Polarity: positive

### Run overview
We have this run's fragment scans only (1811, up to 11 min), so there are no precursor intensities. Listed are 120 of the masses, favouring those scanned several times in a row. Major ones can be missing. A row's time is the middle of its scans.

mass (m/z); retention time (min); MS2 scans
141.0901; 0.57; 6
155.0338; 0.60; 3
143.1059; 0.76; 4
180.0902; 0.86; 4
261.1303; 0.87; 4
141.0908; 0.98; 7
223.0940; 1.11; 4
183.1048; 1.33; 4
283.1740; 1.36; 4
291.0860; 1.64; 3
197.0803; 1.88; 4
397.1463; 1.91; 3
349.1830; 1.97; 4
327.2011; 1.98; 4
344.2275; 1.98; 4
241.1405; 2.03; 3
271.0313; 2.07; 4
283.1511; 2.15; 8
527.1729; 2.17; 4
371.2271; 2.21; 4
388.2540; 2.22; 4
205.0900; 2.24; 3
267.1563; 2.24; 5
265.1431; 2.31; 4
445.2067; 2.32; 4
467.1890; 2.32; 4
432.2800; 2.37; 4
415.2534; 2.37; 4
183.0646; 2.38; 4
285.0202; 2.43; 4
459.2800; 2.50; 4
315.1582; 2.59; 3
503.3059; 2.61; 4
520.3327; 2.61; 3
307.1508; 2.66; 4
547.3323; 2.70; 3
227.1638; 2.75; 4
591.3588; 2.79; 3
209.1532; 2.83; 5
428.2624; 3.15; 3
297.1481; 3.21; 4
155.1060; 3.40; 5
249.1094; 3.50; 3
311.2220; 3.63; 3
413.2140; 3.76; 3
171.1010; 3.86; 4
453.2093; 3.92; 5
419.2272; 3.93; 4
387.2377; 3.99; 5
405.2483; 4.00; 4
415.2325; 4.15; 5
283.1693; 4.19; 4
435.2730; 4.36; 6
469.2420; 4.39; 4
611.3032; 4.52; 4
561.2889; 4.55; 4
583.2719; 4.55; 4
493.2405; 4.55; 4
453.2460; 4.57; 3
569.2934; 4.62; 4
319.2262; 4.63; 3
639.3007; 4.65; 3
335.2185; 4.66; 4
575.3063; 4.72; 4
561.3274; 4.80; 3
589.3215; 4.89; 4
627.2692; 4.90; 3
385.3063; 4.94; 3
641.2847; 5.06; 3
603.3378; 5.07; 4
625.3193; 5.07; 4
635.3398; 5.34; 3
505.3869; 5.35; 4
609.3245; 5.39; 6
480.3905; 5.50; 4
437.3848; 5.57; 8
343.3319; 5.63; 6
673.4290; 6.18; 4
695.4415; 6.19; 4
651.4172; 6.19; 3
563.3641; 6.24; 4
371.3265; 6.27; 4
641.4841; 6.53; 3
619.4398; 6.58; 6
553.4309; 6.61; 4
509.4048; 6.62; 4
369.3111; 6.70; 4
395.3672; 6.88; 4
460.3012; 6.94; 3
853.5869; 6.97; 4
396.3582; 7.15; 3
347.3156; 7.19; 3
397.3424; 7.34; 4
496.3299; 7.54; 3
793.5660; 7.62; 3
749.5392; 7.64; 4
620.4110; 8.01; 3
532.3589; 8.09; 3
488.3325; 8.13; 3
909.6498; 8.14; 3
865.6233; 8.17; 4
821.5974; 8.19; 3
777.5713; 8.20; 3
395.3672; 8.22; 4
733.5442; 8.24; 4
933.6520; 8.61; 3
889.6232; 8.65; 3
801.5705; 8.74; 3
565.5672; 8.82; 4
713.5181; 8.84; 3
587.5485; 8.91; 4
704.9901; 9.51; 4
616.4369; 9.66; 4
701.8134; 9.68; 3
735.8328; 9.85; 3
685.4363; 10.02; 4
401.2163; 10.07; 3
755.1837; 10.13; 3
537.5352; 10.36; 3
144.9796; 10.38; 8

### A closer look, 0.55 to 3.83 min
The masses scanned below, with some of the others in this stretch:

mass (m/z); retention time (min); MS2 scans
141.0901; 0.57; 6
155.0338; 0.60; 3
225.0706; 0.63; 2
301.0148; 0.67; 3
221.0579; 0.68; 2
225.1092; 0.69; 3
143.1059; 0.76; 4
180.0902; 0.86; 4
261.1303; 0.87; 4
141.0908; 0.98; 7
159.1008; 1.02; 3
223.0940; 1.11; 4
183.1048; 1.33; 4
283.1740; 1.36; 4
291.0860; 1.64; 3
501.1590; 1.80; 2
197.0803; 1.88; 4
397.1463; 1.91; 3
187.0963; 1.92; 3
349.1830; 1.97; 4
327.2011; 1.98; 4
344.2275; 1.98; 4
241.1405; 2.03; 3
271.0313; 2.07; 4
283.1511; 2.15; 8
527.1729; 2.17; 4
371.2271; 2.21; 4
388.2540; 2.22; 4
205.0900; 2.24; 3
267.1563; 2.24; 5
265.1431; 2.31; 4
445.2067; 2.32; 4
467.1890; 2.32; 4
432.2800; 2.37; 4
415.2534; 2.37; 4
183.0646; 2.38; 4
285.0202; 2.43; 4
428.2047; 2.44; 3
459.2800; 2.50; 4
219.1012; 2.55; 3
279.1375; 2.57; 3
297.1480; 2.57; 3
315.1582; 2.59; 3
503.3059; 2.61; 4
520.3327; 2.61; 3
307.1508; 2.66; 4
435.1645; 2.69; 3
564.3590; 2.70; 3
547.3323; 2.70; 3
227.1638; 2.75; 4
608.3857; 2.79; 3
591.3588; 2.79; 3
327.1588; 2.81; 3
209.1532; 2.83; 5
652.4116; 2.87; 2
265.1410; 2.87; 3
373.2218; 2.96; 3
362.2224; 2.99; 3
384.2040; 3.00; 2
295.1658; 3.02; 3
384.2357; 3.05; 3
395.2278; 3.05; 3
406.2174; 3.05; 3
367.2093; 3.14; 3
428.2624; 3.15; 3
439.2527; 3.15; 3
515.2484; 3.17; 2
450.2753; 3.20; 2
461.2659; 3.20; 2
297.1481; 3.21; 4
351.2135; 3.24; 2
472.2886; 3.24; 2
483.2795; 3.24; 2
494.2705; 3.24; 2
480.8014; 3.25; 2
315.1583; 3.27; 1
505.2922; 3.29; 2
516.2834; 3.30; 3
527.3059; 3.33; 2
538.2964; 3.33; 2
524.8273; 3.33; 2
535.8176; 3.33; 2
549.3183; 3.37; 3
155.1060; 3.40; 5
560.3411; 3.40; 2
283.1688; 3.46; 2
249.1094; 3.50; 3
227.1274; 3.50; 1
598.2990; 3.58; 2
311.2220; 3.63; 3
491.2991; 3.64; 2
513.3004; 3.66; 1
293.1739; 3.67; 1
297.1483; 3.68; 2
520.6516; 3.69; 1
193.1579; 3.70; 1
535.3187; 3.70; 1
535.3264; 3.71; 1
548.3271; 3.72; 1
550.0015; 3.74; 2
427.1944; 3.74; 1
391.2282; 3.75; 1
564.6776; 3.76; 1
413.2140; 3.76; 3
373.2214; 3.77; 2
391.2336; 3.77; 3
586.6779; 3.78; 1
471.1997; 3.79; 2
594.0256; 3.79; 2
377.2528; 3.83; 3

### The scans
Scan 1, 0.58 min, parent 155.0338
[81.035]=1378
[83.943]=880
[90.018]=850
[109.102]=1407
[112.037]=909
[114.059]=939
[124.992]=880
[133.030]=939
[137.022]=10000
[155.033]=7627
Composition C7H7O4+; not identified further.
Peak formulas, by exact mass: 155.033: C7H7O4+ precursor; 137.022: C7H5O3+ (loss of H2O)

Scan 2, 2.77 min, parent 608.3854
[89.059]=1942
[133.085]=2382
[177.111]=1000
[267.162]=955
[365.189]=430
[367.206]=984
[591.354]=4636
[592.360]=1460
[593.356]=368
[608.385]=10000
Composition C26H58NO14+; not identified further. Class: Organooxygen compounds.
Peak formulas, by exact mass: 608.385: C26H58NO14+ precursor; 591.354: C26H55O14+ (loss of NH3); 267.162: C18H21NO+•; 177.111: C8H17O4+; 133.085: C6H13O3+; 89.059: C4H9O2+

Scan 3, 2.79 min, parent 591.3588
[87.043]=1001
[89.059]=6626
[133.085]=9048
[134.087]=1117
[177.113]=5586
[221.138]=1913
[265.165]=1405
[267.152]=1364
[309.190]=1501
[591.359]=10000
C26H54O14, seen as [M+H]+; assigned to HO-PEG13-OH, OCCOCCOCCOCCOCCOCCOCCOCCOCCOCCOCCOCCOCCO. Class: Organooxygen compounds.
Peak formulas, by exact mass: 591.359: C26H55O14+ precursor; 309.190: C14H29O7+ (*CCOCCOCCOCCOCCOCCOCCO); 133.085: C6H13O3+ (*CCOCCOCCO); 89.059: C4H9O2+ (*CCOCCO); 87.043: C4H7O2+
Candidates for C26H54O14 [M+H]+, with the chance of each: HO-PEG13-OH, OCCOCCOCCOCCOCCOCCOCCOCCOCCOCCOCCOCCOCCO, p=91%; other, p=9%

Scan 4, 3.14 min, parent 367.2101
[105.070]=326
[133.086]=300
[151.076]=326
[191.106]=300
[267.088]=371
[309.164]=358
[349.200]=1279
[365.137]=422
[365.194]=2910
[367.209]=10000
Ion formula probably C18H32NaO6+. This scan alone may not settle the call.

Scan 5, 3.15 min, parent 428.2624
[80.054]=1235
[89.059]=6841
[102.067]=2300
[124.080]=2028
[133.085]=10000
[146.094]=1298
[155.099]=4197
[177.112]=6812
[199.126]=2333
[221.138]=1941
Ion formula probably C22H38NO7+. This scan alone may not settle the call.
Peak formulas, by exact mass: 221.138: C10H21O5+; 177.112: C8H17O4+; 133.085: C6H13O3+; 89.059: C4H9O2+

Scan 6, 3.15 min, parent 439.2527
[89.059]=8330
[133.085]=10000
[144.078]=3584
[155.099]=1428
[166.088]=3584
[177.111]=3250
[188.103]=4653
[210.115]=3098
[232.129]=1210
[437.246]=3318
By mass alone: 89.059 C4H9O2+. Formula: undetermined. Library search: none.

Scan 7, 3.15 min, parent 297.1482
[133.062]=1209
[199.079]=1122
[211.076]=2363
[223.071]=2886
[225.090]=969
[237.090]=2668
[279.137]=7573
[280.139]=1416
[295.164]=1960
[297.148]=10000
Composition C19H21O3+; not identified further. This scan alone may not settle the call.

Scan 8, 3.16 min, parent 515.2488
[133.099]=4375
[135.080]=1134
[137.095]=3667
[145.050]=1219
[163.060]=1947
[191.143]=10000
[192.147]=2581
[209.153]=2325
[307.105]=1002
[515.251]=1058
Composition C25H39O11+; not identified further. This scan alone may not settle the call.
Peak formulas, by exact mass: 515.251: C25H39O11+ precursor; 209.153: C13H21O2+; 191.143: C13H19O+; 163.060: C6H11O5+; 137.095: C9H13O+; 135.080: C9H11O+

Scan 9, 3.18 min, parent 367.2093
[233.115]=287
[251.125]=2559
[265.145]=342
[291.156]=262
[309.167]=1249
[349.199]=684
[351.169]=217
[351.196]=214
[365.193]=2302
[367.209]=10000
Ion formula probably C18H32NaO6+.

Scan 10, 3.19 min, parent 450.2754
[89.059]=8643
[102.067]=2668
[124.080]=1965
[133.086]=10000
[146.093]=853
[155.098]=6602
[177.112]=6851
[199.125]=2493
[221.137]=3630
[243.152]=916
By mass alone: 133.086 C6H13O3+, 89.059 C4H9O2+. Formula: undetermined. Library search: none.

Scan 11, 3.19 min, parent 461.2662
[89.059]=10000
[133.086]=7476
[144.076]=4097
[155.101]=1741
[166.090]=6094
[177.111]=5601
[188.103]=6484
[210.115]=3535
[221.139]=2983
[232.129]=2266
By mass alone: 144.076 C5H10N3O2+, 133.086 C6H13O3+, 89.059 C4H9O2+. Formula: undetermined. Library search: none.

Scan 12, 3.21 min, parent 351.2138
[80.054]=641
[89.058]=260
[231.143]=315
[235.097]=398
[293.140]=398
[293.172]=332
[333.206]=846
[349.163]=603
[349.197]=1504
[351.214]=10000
Ion formula probably C18H32NaO5+. The call may need more than this one scan.

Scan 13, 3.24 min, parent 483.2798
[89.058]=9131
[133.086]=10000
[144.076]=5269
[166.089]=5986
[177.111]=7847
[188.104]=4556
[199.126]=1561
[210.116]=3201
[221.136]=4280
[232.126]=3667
Ion formula probably C22H43O11+. This ion alone may not settle the call.

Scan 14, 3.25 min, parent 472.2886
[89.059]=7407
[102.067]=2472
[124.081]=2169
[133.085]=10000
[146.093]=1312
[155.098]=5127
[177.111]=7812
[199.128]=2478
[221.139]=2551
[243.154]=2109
Ion formula probably C24H42NO8+. This scan alone may not settle the call.
Peak formulas, by exact mass: 221.139: C13H19NO2+•; 177.111: C8H17O4+; 133.085: C6H13O3+; 89.059: C4H9O2+

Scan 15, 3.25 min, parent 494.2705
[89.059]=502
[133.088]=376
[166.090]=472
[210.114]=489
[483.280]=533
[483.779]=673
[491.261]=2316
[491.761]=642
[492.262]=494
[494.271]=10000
Ion formula probably C24H41NNaO8+. This ion alone may not settle the call.

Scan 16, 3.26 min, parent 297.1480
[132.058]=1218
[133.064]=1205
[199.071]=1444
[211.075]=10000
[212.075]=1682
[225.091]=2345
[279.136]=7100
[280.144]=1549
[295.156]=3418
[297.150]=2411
Composition C19H21O3+; not identified further. This scan alone may not settle the call.
Peak formulas, by exact mass: 297.150: C19H21O3+ precursor; 280.144: C19H20O2+•; 279.136: C19H19O2+ (loss of H2O); 211.075: C14H11O2+ (loss of C5H10O); 133.064: C9H9O+

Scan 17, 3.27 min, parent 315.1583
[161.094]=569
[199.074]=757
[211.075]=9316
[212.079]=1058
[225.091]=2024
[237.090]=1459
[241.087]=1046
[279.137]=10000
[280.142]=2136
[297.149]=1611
[M+H]+ of C19H22O4; a weak lead is Oc1ccc2cc1Oc1ccc(cc1)CCC(O)CC(O)CC2 or something close to it.
Peak formulas, by exact mass: 279.137: C19H19O2+ (loss of 2 H2O); 237.090: C16H13O2+; 211.075: C14H11O2+; 199.074: C13H11O2+
Candidates for C19H22O4 [M+H]+, with the chance of each: Oc1ccc2cc1Oc1ccc(cc1)CCC(O)CC(O)CC2, p=17%; Oc1ccc2cc1Oc1ccc(cc1)CCCCC(O)C(O)C2 (in silico), p=4%; Oc1ccc2cc1Oc1ccc(cc1)C(O)CCCC(O)CC2, p=4%; Oc1ccc2cc1Oc1ccc(cc1)C(O)CC(O)CCCC2, p=3%; other, p=72%

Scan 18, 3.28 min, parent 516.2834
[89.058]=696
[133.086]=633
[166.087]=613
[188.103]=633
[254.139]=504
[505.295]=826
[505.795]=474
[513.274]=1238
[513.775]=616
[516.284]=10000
Ion formula probably C22H46NO10S+. This scan alone may not settle the call.

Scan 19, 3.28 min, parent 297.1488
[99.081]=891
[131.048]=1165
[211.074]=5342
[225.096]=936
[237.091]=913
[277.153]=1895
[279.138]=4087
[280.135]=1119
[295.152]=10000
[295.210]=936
Comes out with scan 17, and the two masses fit one molecule, C19H22O4, as [M+H]+ there and [M+H-H2O]+ here. That would make the ion C19H21O3+.

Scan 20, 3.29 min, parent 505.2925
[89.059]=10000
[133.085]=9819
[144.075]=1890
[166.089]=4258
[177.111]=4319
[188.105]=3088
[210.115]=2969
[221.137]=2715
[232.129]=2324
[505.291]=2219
By mass alone: 133.085 C6H13O3+, 89.059 C4H9O2+. Formula: undetermined. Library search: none.

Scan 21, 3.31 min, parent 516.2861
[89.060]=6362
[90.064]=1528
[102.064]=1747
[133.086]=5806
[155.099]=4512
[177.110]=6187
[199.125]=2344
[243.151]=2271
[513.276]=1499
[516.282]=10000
Ion formula probably C22H46NO10S+. This scan alone may not settle the call. Some main peaks are unassigned, so the spectrum may be mixed.

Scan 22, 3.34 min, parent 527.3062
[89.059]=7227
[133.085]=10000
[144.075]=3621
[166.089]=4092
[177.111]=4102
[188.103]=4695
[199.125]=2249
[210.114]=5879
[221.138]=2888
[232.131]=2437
Ion formula probably C24H47O12+. This scan alone may not settle the call.
Peak formulas, by exact mass: 221.138: C10H21O5+; 177.111: C8H17O4+; 133.085: C6H13O3+; 89.059: C4H9O2+

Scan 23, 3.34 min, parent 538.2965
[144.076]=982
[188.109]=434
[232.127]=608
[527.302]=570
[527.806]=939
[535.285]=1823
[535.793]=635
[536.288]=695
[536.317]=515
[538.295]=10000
Ion formula probably C26H45NNaO9+. This ion alone may not settle the call.

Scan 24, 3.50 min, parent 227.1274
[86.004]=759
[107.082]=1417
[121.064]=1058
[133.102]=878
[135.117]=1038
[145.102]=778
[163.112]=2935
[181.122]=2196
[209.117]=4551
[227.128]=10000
Composition C12H19O4+; not identified further.
Peak formulas, by exact mass: 227.128: C12H19O4+ precursor; 209.117: C12H17O3+ (loss of H2O); 181.122: C11H17O2+ (loss of CH2O2); 163.112: C11H15O+ (loss of CH2O2 + H2O); 135.117: C10H15+ (loss of C2H4O4); 121.064: C8H9O+

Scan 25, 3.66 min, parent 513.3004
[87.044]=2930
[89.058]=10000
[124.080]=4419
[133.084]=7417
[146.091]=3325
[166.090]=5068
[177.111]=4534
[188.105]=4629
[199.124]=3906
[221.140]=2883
By mass alone: 146.091 C5H12N3O2+. Formula: undetermined. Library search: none.

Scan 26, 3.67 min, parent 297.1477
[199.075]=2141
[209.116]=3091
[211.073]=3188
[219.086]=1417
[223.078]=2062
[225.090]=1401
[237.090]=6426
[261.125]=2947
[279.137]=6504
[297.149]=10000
Composition C19H21O3+; not identified further.
Peak formulas, by exact mass: 297.149: C19H21O3+ precursor; 279.137: C19H19O2+ (loss of H2O); 261.125: C19H17O+ (loss of 2 H2O); 237.090: C16H13O2+ (loss of C3H8O); 225.090: C15H13O2+ (loss of C4H8O); 209.116: C12H17O3+ (loss of C7H4); 199.075: C13H11O2+ (loss of C6H10O)

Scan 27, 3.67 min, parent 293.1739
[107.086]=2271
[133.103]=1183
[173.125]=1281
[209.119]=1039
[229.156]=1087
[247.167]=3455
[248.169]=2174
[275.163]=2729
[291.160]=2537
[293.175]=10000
Ion formula probably C17H25O4+.

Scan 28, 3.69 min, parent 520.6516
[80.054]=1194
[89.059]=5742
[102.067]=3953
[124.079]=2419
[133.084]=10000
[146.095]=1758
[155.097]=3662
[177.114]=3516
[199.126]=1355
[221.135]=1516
By mass alone: 89.059 C4H9O2+. Formula: undetermined. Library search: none.

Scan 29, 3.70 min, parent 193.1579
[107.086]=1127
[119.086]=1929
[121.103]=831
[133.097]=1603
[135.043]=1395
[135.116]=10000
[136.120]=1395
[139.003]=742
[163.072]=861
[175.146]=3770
Ion C13H21O+, likely [M+H]+ of C13H20O; structure open. This scan alone may not settle the call.
Peak formulas, by exact mass: 175.146: C13H19+ (loss of H2O); 135.116: C10H15+ (loss of C3H6O); 119.086: C9H11+ (loss of C4H10O); 107.086: C8H11+ (loss of C5H10O)
Candidates for C13H20O [M+H]+, with the chance of each: Ionone, CC(=O)C=CC1C(C)=CCCC1(C)C, p=9%; 1-(3-methyl-6-prop-1-en-2-ylcyclohex-2-en-1-yl)propan-2-one, C=C(C)C1CCC(C)=CC1CC(C)=O, p=5%; pseudoionone, CC(=O)C=CC=C(C)CCC=C(C)C, p=3%; other, p=83%

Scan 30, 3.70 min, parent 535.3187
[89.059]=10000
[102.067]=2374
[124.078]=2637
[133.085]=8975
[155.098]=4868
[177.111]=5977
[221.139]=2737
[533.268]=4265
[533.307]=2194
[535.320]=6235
By mass alone: 133.085 C6H13O3+, 89.059 C4H9O2+. Formula: undetermined. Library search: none.

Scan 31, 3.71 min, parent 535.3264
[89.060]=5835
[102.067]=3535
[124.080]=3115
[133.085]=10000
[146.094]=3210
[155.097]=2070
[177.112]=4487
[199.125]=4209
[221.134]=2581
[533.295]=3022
Ion formula probably C30H47O8+.

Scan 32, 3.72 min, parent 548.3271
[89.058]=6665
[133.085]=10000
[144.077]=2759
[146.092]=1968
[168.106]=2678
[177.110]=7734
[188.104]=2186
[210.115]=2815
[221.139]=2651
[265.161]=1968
By mass alone: 146.092 C5H12N3O2+, 133.085 C6H13O3+. Formula: undetermined. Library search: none.

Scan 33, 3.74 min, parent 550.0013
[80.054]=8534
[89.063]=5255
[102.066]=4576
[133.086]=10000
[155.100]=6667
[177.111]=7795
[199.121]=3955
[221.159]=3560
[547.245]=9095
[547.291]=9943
By mass alone: 133.086 C6H13O3+. Formula: undetermined. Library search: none.

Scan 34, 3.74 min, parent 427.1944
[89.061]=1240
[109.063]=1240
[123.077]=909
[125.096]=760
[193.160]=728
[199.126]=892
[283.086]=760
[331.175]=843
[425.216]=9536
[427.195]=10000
By mass alone: 125.096 C8H13O+. Formula: undetermined. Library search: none.

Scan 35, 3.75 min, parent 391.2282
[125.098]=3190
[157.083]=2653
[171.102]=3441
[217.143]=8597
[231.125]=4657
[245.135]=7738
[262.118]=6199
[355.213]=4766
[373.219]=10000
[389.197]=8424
Ion formula probably C20H33F2O5+.

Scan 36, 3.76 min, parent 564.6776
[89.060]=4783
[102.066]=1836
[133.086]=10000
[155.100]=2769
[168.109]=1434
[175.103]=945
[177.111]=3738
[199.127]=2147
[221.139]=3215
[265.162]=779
By mass alone: 133.086 C6H13O3+, 89.060 C4H9O2+. Formula: undetermined. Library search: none.

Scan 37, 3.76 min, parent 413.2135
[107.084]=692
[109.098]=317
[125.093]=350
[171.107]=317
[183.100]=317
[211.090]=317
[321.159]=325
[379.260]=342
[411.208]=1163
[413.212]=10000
Formula: undetermined. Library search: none.

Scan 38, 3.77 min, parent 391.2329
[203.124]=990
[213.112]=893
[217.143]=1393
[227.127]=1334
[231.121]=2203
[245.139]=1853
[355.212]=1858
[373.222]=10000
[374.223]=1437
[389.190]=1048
Ion formula probably C19H35O8+. This scan alone may not settle the call.
Peak formulas, by exact mass: 373.222: C19H33O7+ (loss of H2O); 231.121: C11H19O5+; 227.127: C12H19O4+; 217.143: C11H21O4+; 213.112: C11H17O4+
Candidates for C19H34O8 [M+H]+, with the chance of each: CCC(CC(C)C(=O)OCC(O)COC(=O)CCCCCCO)C(=O)OC, p=13%; other, p=87%

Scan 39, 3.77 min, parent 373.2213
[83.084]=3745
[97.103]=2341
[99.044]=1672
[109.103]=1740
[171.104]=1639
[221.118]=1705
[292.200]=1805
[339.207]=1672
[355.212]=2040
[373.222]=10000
Ion formula probably C19H33O7+. This scan alone may not settle the call.

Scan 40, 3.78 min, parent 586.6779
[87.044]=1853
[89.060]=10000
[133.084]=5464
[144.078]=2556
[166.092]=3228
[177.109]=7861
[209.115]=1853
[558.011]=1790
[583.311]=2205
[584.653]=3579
By mass alone: 89.060 C4H9O2+, 87.044 C4H7O2+. Formula: undetermined. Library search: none.

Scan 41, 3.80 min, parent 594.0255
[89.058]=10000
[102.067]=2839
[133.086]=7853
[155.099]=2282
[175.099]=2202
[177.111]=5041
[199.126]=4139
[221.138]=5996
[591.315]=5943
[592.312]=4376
By mass alone: 133.086 C6H13O3+. Formula: undetermined. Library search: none.

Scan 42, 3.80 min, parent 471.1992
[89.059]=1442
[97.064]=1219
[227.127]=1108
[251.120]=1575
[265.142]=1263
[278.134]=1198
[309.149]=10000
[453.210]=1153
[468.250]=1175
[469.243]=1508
Composition C26H31O8+; not identified further. This scan alone may not settle the call.

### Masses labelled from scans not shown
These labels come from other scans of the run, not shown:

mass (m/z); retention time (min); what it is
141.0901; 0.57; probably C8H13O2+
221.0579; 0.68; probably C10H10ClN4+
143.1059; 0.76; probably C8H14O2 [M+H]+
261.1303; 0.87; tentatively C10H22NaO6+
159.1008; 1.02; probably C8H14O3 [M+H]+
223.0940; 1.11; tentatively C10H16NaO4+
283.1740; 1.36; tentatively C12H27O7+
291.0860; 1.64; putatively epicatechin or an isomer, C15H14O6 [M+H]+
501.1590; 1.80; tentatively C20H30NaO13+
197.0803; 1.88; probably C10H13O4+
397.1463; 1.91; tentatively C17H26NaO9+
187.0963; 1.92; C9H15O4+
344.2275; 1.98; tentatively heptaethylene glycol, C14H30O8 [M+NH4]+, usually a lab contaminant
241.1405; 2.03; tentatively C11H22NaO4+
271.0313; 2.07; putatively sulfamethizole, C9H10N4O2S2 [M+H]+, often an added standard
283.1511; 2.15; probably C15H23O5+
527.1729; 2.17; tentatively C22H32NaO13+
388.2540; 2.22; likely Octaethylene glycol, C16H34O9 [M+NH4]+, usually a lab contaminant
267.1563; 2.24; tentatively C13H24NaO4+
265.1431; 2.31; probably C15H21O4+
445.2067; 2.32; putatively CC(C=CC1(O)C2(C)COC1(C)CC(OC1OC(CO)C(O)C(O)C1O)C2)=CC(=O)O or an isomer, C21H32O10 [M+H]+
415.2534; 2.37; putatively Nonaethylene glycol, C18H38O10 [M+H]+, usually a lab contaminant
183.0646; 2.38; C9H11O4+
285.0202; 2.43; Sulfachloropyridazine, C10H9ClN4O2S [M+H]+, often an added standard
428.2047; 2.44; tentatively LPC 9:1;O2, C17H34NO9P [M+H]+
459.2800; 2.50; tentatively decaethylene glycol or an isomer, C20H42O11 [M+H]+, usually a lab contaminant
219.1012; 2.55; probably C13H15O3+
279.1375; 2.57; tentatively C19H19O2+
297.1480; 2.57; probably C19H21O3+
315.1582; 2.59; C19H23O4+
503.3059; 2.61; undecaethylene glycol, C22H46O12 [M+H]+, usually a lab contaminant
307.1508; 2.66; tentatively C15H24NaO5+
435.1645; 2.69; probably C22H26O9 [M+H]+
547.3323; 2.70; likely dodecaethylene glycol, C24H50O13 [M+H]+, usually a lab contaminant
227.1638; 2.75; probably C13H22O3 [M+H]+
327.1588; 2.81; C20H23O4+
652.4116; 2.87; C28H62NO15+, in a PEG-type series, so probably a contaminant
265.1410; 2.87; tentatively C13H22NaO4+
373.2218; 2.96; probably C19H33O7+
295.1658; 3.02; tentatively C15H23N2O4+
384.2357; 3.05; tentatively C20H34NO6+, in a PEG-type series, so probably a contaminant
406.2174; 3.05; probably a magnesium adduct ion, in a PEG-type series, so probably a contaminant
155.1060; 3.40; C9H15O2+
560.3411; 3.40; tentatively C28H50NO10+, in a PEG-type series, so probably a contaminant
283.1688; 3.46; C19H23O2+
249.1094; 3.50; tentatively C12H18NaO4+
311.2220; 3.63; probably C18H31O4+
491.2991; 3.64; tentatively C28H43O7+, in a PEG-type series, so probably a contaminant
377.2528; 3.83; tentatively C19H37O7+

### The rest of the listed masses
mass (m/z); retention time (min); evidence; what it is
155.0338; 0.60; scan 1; C7H7O4+
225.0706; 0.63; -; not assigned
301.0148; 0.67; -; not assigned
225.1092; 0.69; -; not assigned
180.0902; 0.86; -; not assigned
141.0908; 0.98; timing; probably [M+H-H2O]+ of the molecule that gives 159.1008 (C8H14O3)
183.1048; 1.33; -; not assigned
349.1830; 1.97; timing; probably [M+Na]+ of the molecule that gives 344.2275 (tentatively heptaethylene glycol), usually a lab contaminant
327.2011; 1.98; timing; probably [M+H]+ of the molecule that gives 344.2275 (tentatively heptaethylene glycol), usually a lab contaminant
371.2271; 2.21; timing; probably [M+H]+ of the molecule that gives 388.2540 (likely Octaethylene glycol), usually a lab contaminant
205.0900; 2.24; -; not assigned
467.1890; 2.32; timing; probably [M+Na]+ of the molecule that gives 445.2067 (C21H32O10)
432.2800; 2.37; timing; probably [M+NH4]+ of the molecule that gives 415.2534 (putatively Nonaethylene glycol), usually a lab contaminant
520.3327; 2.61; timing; probably [M+NH4]+ of the molecule that gives 503.3059 (undecaethylene glycol), usually a lab contaminant
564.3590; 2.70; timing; probably [M+NH4]+ of the molecule that gives 547.3323 (likely dodecaethylene glycol), usually a lab contaminant
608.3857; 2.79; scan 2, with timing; probably [M+NH4]+ of the molecule that gives 591.3588 (HO-PEG13-OH), usually a lab contaminant
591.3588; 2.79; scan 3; HO-PEG13-OH, C26H54O14 [M+H]+, usually a lab contaminant
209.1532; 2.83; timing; probably [M+H-H2O]+ of the molecule that gives 227.1638 (C13H22O3)
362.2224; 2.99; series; likely an ethoxylated polymer, one of a series 44.026 Da apart in neutral mass
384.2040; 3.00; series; likely an ethoxylated polymer, one of a series 44.026 Da apart in neutral mass
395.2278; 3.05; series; likely an ethoxylated polymer, one of a series 44.026 Da apart in neutral mass
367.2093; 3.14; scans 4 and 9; tentatively C18H32NaO6+
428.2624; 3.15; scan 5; tentatively C22H38NO7+, in a PEG-type series, so probably a contaminant
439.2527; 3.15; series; likely an ethoxylated polymer, one of a series 44.026 Da apart in neutral mass
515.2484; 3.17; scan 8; probably C25H39O11+
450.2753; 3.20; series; likely an ethoxylated polymer, one of a series 44.026 Da apart in neutral mass
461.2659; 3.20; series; likely an ethoxylated polymer, one of a series 44.026 Da apart in neutral mass
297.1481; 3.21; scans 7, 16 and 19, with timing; probably [M+H-H2O]+ of the molecule that gives 315.1583 (tentatively Oc1ccc2cc1Oc1ccc(cc1)CCC(O)CC(O)CC2 or an isomer)
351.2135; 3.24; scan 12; tentatively C18H32NaO5+
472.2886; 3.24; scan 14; tentatively C24H42NO8+, in a PEG-type series, so probably a contaminant
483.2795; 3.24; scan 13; tentatively C22H43O11+, in a PEG-type series, so probably a contaminant
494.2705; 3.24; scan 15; tentatively C24H41NNaO8+, in a PEG-type series, so probably a contaminant
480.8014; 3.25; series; likely an ethoxylated polymer, one of a series 44.026 Da apart in neutral mass
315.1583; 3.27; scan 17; tentatively Oc1ccc2cc1Oc1ccc(cc1)CCC(O)CC(O)CC2 or an isomer, C19H22O4 [M+H]+
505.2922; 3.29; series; likely an ethoxylated polymer, one of a series 44.026 Da apart in neutral mass
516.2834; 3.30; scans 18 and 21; tentatively C22H46NO10S+, in a PEG-type series, so probably a contaminant
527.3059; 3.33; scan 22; tentatively C24H47O12+, in a PEG-type series, so probably a contaminant
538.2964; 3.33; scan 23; tentatively C26H45NNaO9+, in a PEG-type series, so probably a contaminant
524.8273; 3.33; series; likely an ethoxylated polymer, one of a series 44.026 Da apart in neutral mass
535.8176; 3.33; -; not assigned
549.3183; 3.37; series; likely an ethoxylated polymer, one of a series 44.026 Da apart in neutral mass
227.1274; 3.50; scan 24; C12H19O4+
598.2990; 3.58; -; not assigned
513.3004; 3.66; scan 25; not assigned
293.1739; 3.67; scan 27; tentatively C17H25O4+
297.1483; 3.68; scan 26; C19H21O3+
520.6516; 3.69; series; likely an ethoxylated polymer, one of a series 44.026 Da apart in neutral mass
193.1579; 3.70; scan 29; probably C13H20O [M+H]+
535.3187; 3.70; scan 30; not assigned
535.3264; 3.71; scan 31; tentatively C30H47O8+, in a PEG-type series, so probably a contaminant
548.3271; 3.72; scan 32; not assigned
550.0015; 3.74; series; likely an ethoxylated polymer, one of a series 44.026 Da apart in neutral mass
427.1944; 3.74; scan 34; not assigned
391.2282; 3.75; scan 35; tentatively C20H33F2O5+
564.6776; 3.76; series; likely an ethoxylated polymer, one of a series 44.026 Da apart in neutral mass
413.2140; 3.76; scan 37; not assigned
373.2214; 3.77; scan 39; tentatively C19H33O7+
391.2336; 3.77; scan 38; tentatively C19H35O8+
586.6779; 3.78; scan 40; not assigned
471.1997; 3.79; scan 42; probably C26H31O8+
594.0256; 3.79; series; likely an ethoxylated polymer, one of a series 44.026 Da apart in neutral mass

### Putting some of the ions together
- At 1.02 min, 2 masses probably come from one molecule, C8H14O3: 159.1008 [M+H]+ and 141.0908 [M+H-H2O]+.
- At 1.98 min, 3 masses probably come from one molecule, tentatively heptaethylene glycol (C14H30O8), usually a lab contaminant: 344.2275 [M+NH4]+, 327.2011 [M+H]+ and 349.1830 [M+Na]+.
- At 2.22 min, 2 masses probably come from one molecule, likely Octaethylene glycol (C16H34O9), usually a lab contaminant: 388.2540 [M+NH4]+ and 371.2271 [M+H]+.
- At 2.32 min, 2 masses probably come from one molecule, putatively CC(C=CC1(O)C2(C)COC1(C)CC(OC1OC(CO)C(O)C(O)C1O)C2)=CC(=O)O or an isomer (C21H32O10): 445.2067 [M+H]+ and 467.1890 [M+Na]+.
- At 2.37 min, 2 masses probably come from one molecule, putatively Nonaethylene glycol (C18H38O10), usually a lab contaminant: 415.2534 [M+H]+ and 432.2800 [M+NH4]+.
- At 2.61 min, 2 masses probably come from one molecule, undecaethylene glycol (C22H46O12), usually a lab contaminant: 503.3059 [M+H]+ and 520.3327 [M+NH4]+.
- At 2.70 min, 2 masses probably come from one molecule, likely dodecaethylene glycol (C24H50O13), usually a lab contaminant: 547.3323 [M+H]+ and 564.3590 [M+NH4]+.
- At 2.75 min, 2 masses probably come from one molecule, C13H22O3: 227.1638 [M+H]+ and 209.1532 [M+H-H2O]+.
- At 2.79 min, 2 masses probably come from one molecule, HO-PEG13-OH (C26H54O14), usually a lab contaminant: 591.3588 [M+H]+ and 608.3857 [M+NH4]+.
- At 3.27 min, 2 masses probably come from one molecule, tentatively Oc1ccc2cc1Oc1ccc(cc1)CCC(O)CC(O)CC2 or an isomer (C19H22O4): 315.1583 [M+H]+ and 297.1481 [M+H-H2O]+.